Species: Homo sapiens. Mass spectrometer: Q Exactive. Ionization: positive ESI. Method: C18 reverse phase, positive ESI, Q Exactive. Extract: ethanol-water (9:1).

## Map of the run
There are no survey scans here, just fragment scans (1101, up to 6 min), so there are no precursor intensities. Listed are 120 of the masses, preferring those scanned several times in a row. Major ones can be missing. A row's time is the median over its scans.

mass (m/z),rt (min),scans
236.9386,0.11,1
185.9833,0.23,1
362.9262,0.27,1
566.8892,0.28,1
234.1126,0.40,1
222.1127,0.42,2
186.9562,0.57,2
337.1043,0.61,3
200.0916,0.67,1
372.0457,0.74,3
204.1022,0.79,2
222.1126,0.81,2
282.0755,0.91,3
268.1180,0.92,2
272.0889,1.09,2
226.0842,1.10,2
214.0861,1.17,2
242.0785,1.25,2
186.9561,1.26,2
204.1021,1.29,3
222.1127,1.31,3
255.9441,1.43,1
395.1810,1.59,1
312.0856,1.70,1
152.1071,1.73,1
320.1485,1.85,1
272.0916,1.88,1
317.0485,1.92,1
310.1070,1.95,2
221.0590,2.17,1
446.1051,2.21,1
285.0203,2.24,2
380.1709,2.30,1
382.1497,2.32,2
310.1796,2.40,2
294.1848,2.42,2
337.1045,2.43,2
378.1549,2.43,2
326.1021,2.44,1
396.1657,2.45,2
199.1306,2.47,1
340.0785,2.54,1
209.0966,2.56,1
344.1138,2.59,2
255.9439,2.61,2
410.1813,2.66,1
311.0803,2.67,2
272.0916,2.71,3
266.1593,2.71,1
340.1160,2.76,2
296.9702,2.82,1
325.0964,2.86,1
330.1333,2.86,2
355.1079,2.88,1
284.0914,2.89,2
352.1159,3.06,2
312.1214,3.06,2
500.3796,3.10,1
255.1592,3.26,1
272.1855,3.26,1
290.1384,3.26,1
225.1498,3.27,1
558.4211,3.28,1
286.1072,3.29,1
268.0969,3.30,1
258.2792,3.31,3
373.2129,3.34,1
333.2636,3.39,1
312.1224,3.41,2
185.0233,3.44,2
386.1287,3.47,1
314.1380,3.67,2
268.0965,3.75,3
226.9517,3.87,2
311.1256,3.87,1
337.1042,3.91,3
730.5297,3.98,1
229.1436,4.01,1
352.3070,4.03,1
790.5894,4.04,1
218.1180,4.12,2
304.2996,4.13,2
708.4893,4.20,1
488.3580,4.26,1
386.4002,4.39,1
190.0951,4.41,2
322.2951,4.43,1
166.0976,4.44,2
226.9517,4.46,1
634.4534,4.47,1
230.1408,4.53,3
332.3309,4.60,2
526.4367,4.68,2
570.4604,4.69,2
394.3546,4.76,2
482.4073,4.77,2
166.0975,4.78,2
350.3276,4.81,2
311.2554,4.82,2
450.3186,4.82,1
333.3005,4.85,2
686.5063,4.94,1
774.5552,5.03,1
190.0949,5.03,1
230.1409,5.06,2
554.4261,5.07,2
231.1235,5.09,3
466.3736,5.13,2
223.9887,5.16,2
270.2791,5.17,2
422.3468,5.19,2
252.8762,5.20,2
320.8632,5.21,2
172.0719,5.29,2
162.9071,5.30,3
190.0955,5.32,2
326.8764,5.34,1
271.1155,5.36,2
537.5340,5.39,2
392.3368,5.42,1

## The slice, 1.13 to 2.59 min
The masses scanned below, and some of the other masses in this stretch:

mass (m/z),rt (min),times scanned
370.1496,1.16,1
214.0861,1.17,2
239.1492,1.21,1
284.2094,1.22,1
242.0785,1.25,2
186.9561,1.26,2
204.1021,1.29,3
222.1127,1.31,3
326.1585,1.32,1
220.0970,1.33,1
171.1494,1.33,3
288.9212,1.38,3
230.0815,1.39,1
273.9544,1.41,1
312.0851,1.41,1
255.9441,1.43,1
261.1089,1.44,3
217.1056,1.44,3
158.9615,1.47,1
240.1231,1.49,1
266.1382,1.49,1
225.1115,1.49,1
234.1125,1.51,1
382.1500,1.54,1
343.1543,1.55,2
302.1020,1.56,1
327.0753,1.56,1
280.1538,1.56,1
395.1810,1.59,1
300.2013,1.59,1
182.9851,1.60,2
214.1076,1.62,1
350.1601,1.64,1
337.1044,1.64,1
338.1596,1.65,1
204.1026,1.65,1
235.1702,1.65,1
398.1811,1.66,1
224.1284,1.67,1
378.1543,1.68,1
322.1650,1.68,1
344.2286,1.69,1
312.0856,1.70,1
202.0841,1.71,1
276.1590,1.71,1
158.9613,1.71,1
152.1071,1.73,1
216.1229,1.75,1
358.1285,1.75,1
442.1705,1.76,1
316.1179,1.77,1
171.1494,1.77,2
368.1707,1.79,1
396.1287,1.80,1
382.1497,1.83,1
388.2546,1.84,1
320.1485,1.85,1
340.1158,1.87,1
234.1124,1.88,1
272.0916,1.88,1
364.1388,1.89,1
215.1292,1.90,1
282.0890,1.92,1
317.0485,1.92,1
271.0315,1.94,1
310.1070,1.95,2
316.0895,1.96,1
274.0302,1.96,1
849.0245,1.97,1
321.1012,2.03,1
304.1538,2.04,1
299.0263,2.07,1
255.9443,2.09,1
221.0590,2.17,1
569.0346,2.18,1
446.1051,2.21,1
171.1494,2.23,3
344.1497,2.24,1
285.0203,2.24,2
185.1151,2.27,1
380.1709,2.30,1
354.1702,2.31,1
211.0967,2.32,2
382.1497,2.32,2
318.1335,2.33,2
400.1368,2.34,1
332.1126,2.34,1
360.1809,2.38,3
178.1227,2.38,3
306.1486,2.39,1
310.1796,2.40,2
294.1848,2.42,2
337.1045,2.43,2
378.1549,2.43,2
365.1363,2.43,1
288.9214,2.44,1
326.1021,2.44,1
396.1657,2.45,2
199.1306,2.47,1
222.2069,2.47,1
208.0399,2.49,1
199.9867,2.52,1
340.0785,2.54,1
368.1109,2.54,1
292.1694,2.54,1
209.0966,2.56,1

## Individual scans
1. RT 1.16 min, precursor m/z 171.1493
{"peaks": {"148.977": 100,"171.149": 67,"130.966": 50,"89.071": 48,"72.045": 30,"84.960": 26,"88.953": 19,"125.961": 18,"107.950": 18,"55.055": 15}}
Ion formula probably C9H19N2O+. Some main peaks are unassigned, so the spectrum may be mixed.

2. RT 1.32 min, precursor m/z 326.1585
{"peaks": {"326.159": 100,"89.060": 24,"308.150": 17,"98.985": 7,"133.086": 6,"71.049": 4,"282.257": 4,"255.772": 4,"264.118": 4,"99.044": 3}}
Ion C16H24NO6+, likely [M+H]+ of C16H23NO6; structure open. A better scan would help confirm this.
Fragment ions: 326.159 = precursor; 308.150 = C16H22NO5+; 133.086 = C6H13O3+; 99.044 = C5H7O2+; 89.060 = C4H9O2+; 71.049 = C4H7O+

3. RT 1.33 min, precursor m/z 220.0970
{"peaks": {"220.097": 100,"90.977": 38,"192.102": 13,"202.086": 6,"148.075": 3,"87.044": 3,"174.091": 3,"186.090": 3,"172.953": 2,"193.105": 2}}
Ion formula probably C12H14NO3+.

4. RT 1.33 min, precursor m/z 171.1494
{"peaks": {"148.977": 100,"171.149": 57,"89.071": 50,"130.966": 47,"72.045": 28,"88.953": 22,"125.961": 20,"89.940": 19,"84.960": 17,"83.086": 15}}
Ion formula probably C9H19N2O+. Some main peaks are unassigned, so the spectrum may be mixed.

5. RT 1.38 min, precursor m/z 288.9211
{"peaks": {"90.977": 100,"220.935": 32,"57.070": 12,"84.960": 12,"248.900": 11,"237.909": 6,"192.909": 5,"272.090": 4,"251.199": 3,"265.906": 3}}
Reads as inorganic or metal-containing ion.

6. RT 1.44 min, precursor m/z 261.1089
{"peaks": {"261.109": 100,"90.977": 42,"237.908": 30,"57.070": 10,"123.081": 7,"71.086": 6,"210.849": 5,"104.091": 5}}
Ion formula probably C13H18NaO4+. Another ion of the same compound would help confirm this.

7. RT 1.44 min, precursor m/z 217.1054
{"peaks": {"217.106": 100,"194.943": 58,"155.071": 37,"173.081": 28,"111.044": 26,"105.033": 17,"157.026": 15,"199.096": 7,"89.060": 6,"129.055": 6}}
Ion formula probably C9H14N4NaO+. The call may need more than this one scan.

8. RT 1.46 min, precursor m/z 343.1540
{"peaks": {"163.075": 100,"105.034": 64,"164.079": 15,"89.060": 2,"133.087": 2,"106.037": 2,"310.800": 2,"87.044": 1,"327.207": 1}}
Tentatively Di(propylene glycol) dibenzoate, CC(COCC(C)OC(=O)c1ccccc1)OC(=O)c1ccccc1 (C20H22O5, [M+H]+). Class: Benzene and substituted derivatives.
Fragment ions: 163.075 = C10H11O2+; 105.034 = C7H5O+
Candidates for C20H22O5 [M+H]+, with the chance of each: Di(propylene glycol) dibenzoate, CC(COCC(C)OC(=O)c1ccccc1)OC(=O)c1ccccc1: 0.61; 2-(2-benzoyloxypropoxy)propyl benzoate, CC(COC(=O)c1ccccc1)OCC(C)OC(=O)c1ccccc1: 0.11; 3-(3-benzoyloxypropoxy)propyl benzoate, O=C(OCCCOCCCOC(=O)c1ccccc1)c1ccccc1: 0.10; 2-(1-benzoyloxypropan-2-yloxy)propyl benzoate, CC(COC(=O)c1ccccc1)OC(C)COC(=O)c1ccccc1: 0.09; not listed: 0.09

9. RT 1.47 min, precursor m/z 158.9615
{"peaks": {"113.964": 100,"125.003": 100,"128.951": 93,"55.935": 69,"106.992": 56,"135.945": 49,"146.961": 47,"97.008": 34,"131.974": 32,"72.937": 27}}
Reads as salt cluster ion.

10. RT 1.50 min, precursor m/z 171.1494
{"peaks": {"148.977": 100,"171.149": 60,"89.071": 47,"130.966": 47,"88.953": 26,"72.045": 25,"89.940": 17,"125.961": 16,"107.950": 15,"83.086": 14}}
Ion formula probably C9H19N2O+. Some main peaks are unassigned, so the spectrum may be mixed.

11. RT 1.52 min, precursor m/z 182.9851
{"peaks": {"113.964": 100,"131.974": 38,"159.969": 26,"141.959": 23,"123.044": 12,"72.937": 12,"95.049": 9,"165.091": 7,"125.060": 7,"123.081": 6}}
Reads as inorganic or metal-containing ion.

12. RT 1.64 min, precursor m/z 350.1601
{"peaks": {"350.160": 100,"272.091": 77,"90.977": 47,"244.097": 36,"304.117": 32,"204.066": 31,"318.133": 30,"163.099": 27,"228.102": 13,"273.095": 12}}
Ion C18H24NO6+, likely [M+H]+ of C18H23NO6; structure open.
Fragment ions: 350.160 = precursor; 318.133 = C17H20NO5+; 304.117 = C16H18NO5+; 272.091 = C15H14NO4+; 244.097 = C14H14NO3+; 228.102 = C14H14NO2+; 204.066 = C11H10NO3+; 163.099 = C10H13NO+•
Candidates for C18H23NO6 [M+H]+, with the chance of each: CCOC(=O)C1(C#N)C(c2ccccc2)C(OC)(OC)C1(OC)OC: 0.29; not listed: 0.71

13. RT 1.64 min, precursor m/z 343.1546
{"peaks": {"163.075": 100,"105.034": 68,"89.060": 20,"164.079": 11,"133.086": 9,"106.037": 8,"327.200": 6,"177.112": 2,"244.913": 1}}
Tentatively Di(propylene glycol) dibenzoate, CC(COCC(C)OC(=O)c1ccccc1)OC(=O)c1ccccc1 (C20H22O5, [M+H]+). Class: Benzene and substituted derivatives.
Fragment ions: 163.075 = C10H11O2+; 105.034 = C7H5O+
Candidates for C20H22O5 [M+H]+, with the chance of each: Di(propylene glycol) dibenzoate, CC(COCC(C)OC(=O)c1ccccc1)OC(=O)c1ccccc1: 0.60; 2-(2-benzoyloxypropoxy)propyl benzoate, CC(COC(=O)c1ccccc1)OCC(C)OC(=O)c1ccccc1: 0.11; 3-(3-benzoyloxypropoxy)propyl benzoate, O=C(OCCCOCCCOC(=O)c1ccccc1)c1ccccc1: 0.10; 2-(1-benzoyloxypropan-2-yloxy)propyl benzoate, CC(COC(=O)c1ccccc1)OC(C)COC(=O)c1ccccc1: 0.09; not listed: 0.10

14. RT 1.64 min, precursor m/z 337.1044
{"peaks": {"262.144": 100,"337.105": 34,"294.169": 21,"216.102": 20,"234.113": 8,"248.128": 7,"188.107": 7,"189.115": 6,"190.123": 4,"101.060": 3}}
Composition C18H18NaO5+; not identified further. Another ion of the same compound would help confirm this. Some main peaks are unassigned, so the spectrum may be mixed.

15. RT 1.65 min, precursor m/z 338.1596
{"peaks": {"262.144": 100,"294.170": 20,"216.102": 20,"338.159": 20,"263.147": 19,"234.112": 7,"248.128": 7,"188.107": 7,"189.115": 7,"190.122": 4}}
Ion formula probably C17H24NO6+.
Fragment ions: 338.159 = precursor; 294.170 = C16H24NO4+; 262.144 = C15H20NO3+; 248.128 = C14H18NO3+; 234.112 = C13H16NO3+; 216.102 = C13H14NO2+; 190.122 = C12H16NO+; 188.107 = C12H14NO+

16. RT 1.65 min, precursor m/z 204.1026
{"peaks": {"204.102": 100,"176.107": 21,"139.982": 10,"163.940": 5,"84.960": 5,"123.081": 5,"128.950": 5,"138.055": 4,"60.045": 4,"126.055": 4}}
Ion formula probably C12H14NO2+. The call may need more than this one scan.
Fragment ions: 204.102 = precursor; 176.107 = C11H14NO+; 138.055 = C7H8NO2+; 126.055 = C6H8NO2+; 123.081 = C8H11O+; 60.045 = C2H6NO+

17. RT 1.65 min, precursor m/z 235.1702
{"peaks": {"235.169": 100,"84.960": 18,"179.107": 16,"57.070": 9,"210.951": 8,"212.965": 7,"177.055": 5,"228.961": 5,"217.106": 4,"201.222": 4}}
Composition C15H23O2+; not identified further.

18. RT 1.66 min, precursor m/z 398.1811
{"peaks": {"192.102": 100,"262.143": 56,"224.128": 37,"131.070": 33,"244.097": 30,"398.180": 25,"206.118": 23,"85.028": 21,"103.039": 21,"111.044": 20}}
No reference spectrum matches. Ranked ion formulas (unconfirmed): C19H28NO8+, score 0.73. The first would be C19H24O8 as [M+NH4]+. Under C19H28NO8+: assigned product ions: 262.143 C15H20NO3+, 224.128 C12H18NO3+, 206.118 C12H16NO2+, 192.102 C11H14NO2+, 131.070 C6H11O3+, 111.044 C6H7O2+, 103.039 C4H7O3+, 85.028 C4H5O2+.

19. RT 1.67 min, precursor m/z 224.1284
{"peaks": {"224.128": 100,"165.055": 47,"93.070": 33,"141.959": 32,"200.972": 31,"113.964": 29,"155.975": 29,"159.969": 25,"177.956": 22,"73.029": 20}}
Ion formula probably C12H18NO3+.

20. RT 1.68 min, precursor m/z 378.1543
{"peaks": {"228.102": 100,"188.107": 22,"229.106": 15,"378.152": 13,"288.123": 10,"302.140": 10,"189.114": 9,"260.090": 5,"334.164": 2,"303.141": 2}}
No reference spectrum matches. Ranked ion formulas (unconfirmed): C17H25NNaO7+, score 0.09.

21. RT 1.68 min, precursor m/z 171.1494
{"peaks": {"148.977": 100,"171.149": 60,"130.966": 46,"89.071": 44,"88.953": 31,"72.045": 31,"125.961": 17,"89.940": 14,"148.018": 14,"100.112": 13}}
Ion C9H19N2O+, likely [M+H]+ of C9H18N2O; structure open. Some main peaks are unassigned, so the spectrum may be mixed.

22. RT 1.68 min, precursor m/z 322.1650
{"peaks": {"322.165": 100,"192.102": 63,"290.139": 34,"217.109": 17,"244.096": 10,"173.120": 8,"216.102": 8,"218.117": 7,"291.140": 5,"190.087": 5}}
Ion formula probably C17H24NO5+.
Fragment ions: 322.165 = precursor; 290.139 = C16H20NO4+; 244.096 = C14H14NO3+; 218.117 = C13H16NO2+; 217.109 = C13H15NO2+•; 216.102 = C13H14NO2+; 192.102 = C11H14NO2+; 190.087 = C11H12NO2+; 173.120 = C12H15N+•

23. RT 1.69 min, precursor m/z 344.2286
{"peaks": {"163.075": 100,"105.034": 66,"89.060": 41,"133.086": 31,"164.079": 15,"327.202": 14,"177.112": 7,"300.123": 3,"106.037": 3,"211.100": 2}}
Tentatively heptaethylene glycol, OCCOCCOCCOCCOCCOCCOCCO (C14H30O8, [M+NH4]+). Class: Organooxygen compounds.
Fragment ions: 327.202 = C14H31O8+; 177.112 = C8H17O4+; 163.075 = C10H11O2+; 133.086 = C6H13O3+; 105.034 = C7H5O+; 89.060 = C4H9O2+
Candidates for C14H30O8 [M+NH4]+, with the chance of each: heptaethylene glycol, OCCOCCOCCOCCOCCOCCOCCO: 0.59; not listed: 0.41

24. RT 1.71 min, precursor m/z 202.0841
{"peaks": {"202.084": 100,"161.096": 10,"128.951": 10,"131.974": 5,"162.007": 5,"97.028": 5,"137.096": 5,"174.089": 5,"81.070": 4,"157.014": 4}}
Composition C10H13NNaO2+; not identified further. Another ion of the same compound would help confirm this.

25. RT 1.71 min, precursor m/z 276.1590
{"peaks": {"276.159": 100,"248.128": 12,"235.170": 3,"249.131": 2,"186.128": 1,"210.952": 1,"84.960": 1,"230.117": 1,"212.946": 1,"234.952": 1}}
Ion formula probably C16H22NO3+.
Fragment ions: 276.159 = precursor; 248.128 = C14H18NO3+; 230.117 = C14H16NO2+; 186.128 = C13H16N+

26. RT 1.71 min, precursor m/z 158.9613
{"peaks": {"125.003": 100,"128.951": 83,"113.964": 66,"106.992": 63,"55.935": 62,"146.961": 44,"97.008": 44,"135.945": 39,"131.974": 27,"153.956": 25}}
Reads as salt cluster ion.

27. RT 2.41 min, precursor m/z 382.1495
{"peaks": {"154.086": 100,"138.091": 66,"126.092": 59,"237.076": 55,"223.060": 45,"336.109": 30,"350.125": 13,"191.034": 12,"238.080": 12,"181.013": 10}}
Ion C18H24NO8+, likely [M+H]+ of C18H23NO8; structure open.
Fragment ions: 350.125 = C17H20NO7+; 336.109 = C16H18NO7+; 237.076 = C12H13O5+; 223.060 = C11H11O5+; 191.034 = C10H7O4+; 181.013 = C8H5O5+; 154.086 = C8H12NO2+; 138.091 = C8H12NO+; 126.092 = C7H12NO+

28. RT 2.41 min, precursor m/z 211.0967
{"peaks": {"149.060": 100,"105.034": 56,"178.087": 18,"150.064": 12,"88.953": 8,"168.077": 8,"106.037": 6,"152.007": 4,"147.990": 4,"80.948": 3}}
Tentatively 2-(2-Hydroxyethoxy)ethyl benzoate, O=C(OCCOCCO)c1ccccc1 (C11H14O4, [M+H]+). Class: Benzene and substituted derivatives. A better scan would help confirm this.
Fragment ions: 149.060 = C9H9O2+; 105.034 = C7H5O+
Candidates for C11H14O4 [M+H]+, with the chance of each: 2-(2-Hydroxyethoxy)ethyl benzoate, O=C(OCCOCCO)c1ccccc1: 0.68; not listed: 0.32

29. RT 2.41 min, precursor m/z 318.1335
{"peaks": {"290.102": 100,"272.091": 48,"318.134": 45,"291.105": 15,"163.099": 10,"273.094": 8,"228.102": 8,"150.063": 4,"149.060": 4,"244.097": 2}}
Ion C17H20NO5+, likely [M+H]+ of C17H19NO5; structure open.
Fragment ions: 318.134 = precursor; 290.102 = C15H16NO5+; 272.091 = C15H14NO4+; 228.102 = C14H14NO2+; 163.099 = C10H13NO+•

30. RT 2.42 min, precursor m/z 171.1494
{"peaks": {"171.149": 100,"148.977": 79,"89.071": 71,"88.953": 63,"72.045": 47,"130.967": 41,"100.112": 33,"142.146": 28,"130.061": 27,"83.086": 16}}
Ion C9H19N2O+, likely [M+H]+ of C9H18N2O; structure open.

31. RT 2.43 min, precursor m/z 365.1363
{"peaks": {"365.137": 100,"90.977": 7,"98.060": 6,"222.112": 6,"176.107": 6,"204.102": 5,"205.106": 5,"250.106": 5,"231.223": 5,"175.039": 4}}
Ion formula probably C20H22NaO5+. Another ion of the same compound would help confirm this.

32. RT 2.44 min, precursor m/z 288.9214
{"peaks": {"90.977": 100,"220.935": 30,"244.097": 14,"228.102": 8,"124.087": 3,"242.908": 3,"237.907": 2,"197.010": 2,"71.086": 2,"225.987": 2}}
Reads as inorganic or metal-containing ion.

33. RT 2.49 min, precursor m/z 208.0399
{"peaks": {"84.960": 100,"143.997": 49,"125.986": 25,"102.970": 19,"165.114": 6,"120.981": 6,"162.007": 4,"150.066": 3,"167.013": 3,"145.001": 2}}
Likely calcium adduct ion: CaC7H10N3O2+.

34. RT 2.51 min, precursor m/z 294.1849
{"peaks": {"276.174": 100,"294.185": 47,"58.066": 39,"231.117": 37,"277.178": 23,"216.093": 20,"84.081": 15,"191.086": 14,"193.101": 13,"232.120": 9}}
Likely E-10-Hydroxyamitriptyline, CN(C)CCC=C1c2ccccc2CC(O)c2ccccc21 (C20H23NO, [M+H]+). Class: Dibenzocycloheptenes.
Fragment ions: 294.185 = precursor; 276.174 = C20H22N+; 231.117 = C18H15+; 216.093 = C17H12+•; 193.101 = C15H13+; 191.086 = C15H11+; 84.081 = C5H10N+; 58.066 = C3H8N+ dimethyliminium
Candidates for C20H23NO [M+H]+, with the chance of each: E-10-Hydroxyamitriptyline, CN(C)CCC=C1c2ccccc2CC(O)c2ccccc21: 0.73; CN(C)CCCC1(O)c2ccccc2C=Cc2ccccc21: 0.05; not listed: 0.22

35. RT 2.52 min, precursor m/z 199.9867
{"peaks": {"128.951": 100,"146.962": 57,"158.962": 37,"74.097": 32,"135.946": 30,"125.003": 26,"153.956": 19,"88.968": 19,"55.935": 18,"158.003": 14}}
Reads as inorganic or metal-containing ion.

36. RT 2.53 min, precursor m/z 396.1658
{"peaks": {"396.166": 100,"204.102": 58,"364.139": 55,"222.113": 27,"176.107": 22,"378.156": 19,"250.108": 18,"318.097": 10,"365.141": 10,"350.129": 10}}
Ion formula probably C19H26NO8+. Another ion of the same compound would help confirm this.
Fragment ions: 396.166 = precursor; 378.156 = C19H24NO7+; 364.139 = C18H22NO7+; 318.097 = C16H16NO6+; 250.108 = C13H16NO4+; 222.113 = C12H16NO3+; 204.102 = C12H14NO2+; 176.107 = C11H14NO+

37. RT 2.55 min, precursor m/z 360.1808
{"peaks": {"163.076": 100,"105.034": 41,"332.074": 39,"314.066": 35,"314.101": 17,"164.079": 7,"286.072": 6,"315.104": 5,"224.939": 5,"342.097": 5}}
Ion C20H26NO5+, likely [M+NH4]+ of C20H22O5; structure open. Class: Benzene and substituted derivatives.
Fragment ions: 163.076 = C10H11O2+; 105.034 = C7H5O+
Candidates for C20H22O5 [M+NH4]+, with the chance of each: Di(propylene glycol) dibenzoate, CC(COCC(C)OC(=O)c1ccccc1)OC(=O)c1ccccc1: 0.27; 3-(3-benzoyloxypropoxy)propyl benzoate, O=C(OCCCOCCCOC(=O)c1ccccc1)c1ccccc1: 0.14; 2-(2-benzoyloxypropoxy)propyl benzoate, CC(COC(=O)c1ccccc1)OCC(C)OC(=O)c1ccccc1: 0.13; 2-(1-benzoyloxypropan-2-yloxy)propyl benzoate, CC(COC(=O)c1ccccc1)OC(C)COC(=O)c1ccccc1: 0.06; 1-(1-benzoyloxypropoxy)propyl benzoate, CCC(OC(=O)c1ccccc1)OC(CC)OC(=O)c1ccccc1: 0.04; not listed: 0.36

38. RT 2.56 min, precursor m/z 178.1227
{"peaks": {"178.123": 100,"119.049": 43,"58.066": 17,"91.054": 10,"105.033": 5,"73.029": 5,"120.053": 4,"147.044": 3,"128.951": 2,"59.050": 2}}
Likely trimethyl(phenacyl)azanium, C[N+](C)(C)CC(=O)c1ccccc1 (C11H16NO, [M]+).
Fragment ions: 178.123 = precursor; 119.049 = C8H7O+ (piece *CC(=O)c1ccccc1); 105.033 = C7H5O+ benzoyl; 91.054 = C7H7+; 59.050 = C3H7O+; 58.066 = C3H8N+ dimethyliminium
Candidates for C11H16NO [M]+, with the chance of each: trimethyl(phenacyl)azanium, C[N+](C)(C)CC(=O)c1ccccc1: 0.76; not listed: 0.24

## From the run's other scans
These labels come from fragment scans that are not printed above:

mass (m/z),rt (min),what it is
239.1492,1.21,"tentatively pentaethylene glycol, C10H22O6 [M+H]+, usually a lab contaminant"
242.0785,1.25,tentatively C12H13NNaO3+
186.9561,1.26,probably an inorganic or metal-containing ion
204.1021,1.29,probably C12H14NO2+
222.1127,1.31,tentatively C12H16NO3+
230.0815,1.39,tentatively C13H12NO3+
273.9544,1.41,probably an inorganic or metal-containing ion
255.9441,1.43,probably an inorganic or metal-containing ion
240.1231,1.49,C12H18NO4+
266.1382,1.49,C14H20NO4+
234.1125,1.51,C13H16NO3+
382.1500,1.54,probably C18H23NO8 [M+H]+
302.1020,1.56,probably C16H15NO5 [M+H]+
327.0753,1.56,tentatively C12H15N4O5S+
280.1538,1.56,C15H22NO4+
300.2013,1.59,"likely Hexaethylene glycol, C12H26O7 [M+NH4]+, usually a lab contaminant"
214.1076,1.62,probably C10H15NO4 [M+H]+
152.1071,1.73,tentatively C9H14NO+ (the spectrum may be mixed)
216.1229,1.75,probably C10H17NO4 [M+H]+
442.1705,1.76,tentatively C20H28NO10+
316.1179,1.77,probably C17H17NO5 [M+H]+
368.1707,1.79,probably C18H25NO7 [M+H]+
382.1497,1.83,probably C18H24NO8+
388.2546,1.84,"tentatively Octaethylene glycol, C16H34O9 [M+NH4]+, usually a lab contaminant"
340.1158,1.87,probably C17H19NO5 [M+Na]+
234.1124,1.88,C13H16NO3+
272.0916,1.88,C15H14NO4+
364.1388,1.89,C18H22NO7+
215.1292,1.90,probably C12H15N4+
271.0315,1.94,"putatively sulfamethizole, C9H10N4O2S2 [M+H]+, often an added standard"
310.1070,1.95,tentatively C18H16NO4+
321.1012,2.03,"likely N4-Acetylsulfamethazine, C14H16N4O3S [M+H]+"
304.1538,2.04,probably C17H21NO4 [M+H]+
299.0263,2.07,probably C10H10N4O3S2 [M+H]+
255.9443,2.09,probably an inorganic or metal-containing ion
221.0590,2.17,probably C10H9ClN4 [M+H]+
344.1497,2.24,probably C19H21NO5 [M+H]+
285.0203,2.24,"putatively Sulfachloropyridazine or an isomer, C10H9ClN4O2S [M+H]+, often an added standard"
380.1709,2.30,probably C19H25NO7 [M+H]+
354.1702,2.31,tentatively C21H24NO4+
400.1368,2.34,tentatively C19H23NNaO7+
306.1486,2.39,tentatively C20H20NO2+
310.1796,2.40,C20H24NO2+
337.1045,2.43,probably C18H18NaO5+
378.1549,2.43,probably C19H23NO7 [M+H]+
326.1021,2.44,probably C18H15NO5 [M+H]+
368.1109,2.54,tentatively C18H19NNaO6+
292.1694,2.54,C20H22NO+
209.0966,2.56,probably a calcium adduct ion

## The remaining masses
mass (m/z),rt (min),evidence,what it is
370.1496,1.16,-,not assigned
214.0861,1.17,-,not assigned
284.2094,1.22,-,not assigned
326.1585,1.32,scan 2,probably C16H23NO6 [M+H]+
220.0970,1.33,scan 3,tentatively C12H14NO3+
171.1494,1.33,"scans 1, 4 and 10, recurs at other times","tentatively C9H19N2O+ (the spectrum may be mixed) (perhaps background, or a peak's tail)"
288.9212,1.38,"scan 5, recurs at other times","probably an inorganic or metal-containing ion (perhaps background, or a peak's tail)"
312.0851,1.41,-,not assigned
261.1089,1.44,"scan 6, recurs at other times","tentatively C13H18NaO4+ (perhaps background, or a peak's tail)"
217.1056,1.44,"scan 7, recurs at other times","tentatively C9H14N4NaO+ (perhaps background, or a peak's tail)"
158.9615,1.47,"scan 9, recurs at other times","probably a salt cluster ion (perhaps background, or a peak's tail)"
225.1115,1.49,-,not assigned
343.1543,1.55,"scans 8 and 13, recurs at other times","tentatively Di(propylene glycol) dibenzoate, C20H22O5 [M+H]+, usually a lab contaminant (perhaps background, or a peak's tail)"
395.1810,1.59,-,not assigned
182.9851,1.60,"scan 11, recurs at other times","probably an inorganic or metal-containing ion (perhaps background, or a peak's tail)"
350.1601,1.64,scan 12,probably C18H23NO6 [M+H]+
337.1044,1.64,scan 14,probably C18H18NaO5+ (the spectrum may be mixed)
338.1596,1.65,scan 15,tentatively C17H24NO6+
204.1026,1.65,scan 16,tentatively C12H14NO2+
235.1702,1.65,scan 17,probably C15H23O2+
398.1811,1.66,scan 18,not assigned
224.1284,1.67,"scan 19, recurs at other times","tentatively C12H18NO3+ (perhaps background, or a peak's tail)"
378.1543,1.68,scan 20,not assigned
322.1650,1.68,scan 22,tentatively C17H24NO5+
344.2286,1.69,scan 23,"tentatively heptaethylene glycol, C14H30O8 [M+NH4]+, usually a lab contaminant"
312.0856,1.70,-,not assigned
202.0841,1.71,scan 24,probably C10H13NNaO2+
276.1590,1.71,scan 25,tentatively C16H22NO3+
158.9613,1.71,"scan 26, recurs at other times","probably a salt cluster ion (perhaps background, or a peak's tail)"
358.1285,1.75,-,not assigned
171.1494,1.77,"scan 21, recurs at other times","probably C9H18N2O [M+H]+ (the spectrum may be mixed) (perhaps background, or a peak's tail)"
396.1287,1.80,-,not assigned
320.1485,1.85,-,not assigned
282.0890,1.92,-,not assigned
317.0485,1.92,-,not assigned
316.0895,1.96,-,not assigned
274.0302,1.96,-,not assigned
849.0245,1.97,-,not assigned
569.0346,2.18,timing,"probably [2M+H]+ of the molecule that gives 285.0203 (putatively Sulfachloropyridazine or an isomer), often an added standard"
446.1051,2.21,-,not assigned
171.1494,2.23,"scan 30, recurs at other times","probably C9H18N2O [M+H]+ (perhaps background, or a peak's tail)"
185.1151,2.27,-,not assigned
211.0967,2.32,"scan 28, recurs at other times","tentatively 2-(2-Hydroxyethoxy)ethyl benzoate, C11H14O4 [M+H]+, usually a lab contaminant (perhaps background, or a peak's tail)"
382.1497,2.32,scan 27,probably C18H23NO8 [M+H]+
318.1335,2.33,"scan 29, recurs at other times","probably C17H19NO5 [M+H]+ (perhaps background, or a peak's tail)"
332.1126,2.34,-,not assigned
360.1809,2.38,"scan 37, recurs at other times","probably C20H22O5 [M+NH4]+ (perhaps background, or a peak's tail)"
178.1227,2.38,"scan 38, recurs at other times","likely trimethyl(phenacyl)azanium, C11H16NO [M]+ (perhaps background, or a peak's tail)"
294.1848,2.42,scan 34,"likely E-10-Hydroxyamitriptyline, C20H23NO [M+H]+"
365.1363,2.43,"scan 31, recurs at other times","tentatively C20H22NaO5+ (perhaps background, or a peak's tail)"
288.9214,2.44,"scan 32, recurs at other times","probably an inorganic or metal-containing ion (perhaps background, or a peak's tail)"
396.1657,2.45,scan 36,tentatively C19H26NO8+
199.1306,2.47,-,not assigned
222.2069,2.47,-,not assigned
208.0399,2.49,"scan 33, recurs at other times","probably a calcium adduct ion (perhaps background, or a peak's tail)"
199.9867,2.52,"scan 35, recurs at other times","probably an inorganic or metal-containing ion (perhaps background, or a peak's tail)"
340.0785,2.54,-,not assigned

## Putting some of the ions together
- At 2.24 min, 2 masses probably come from one molecule, putatively Sulfachloropyridazine or an isomer (C10H9ClN4O2S), often an added standard: 285.0203 [M+H]+ and 569.0346 [2M+H]+.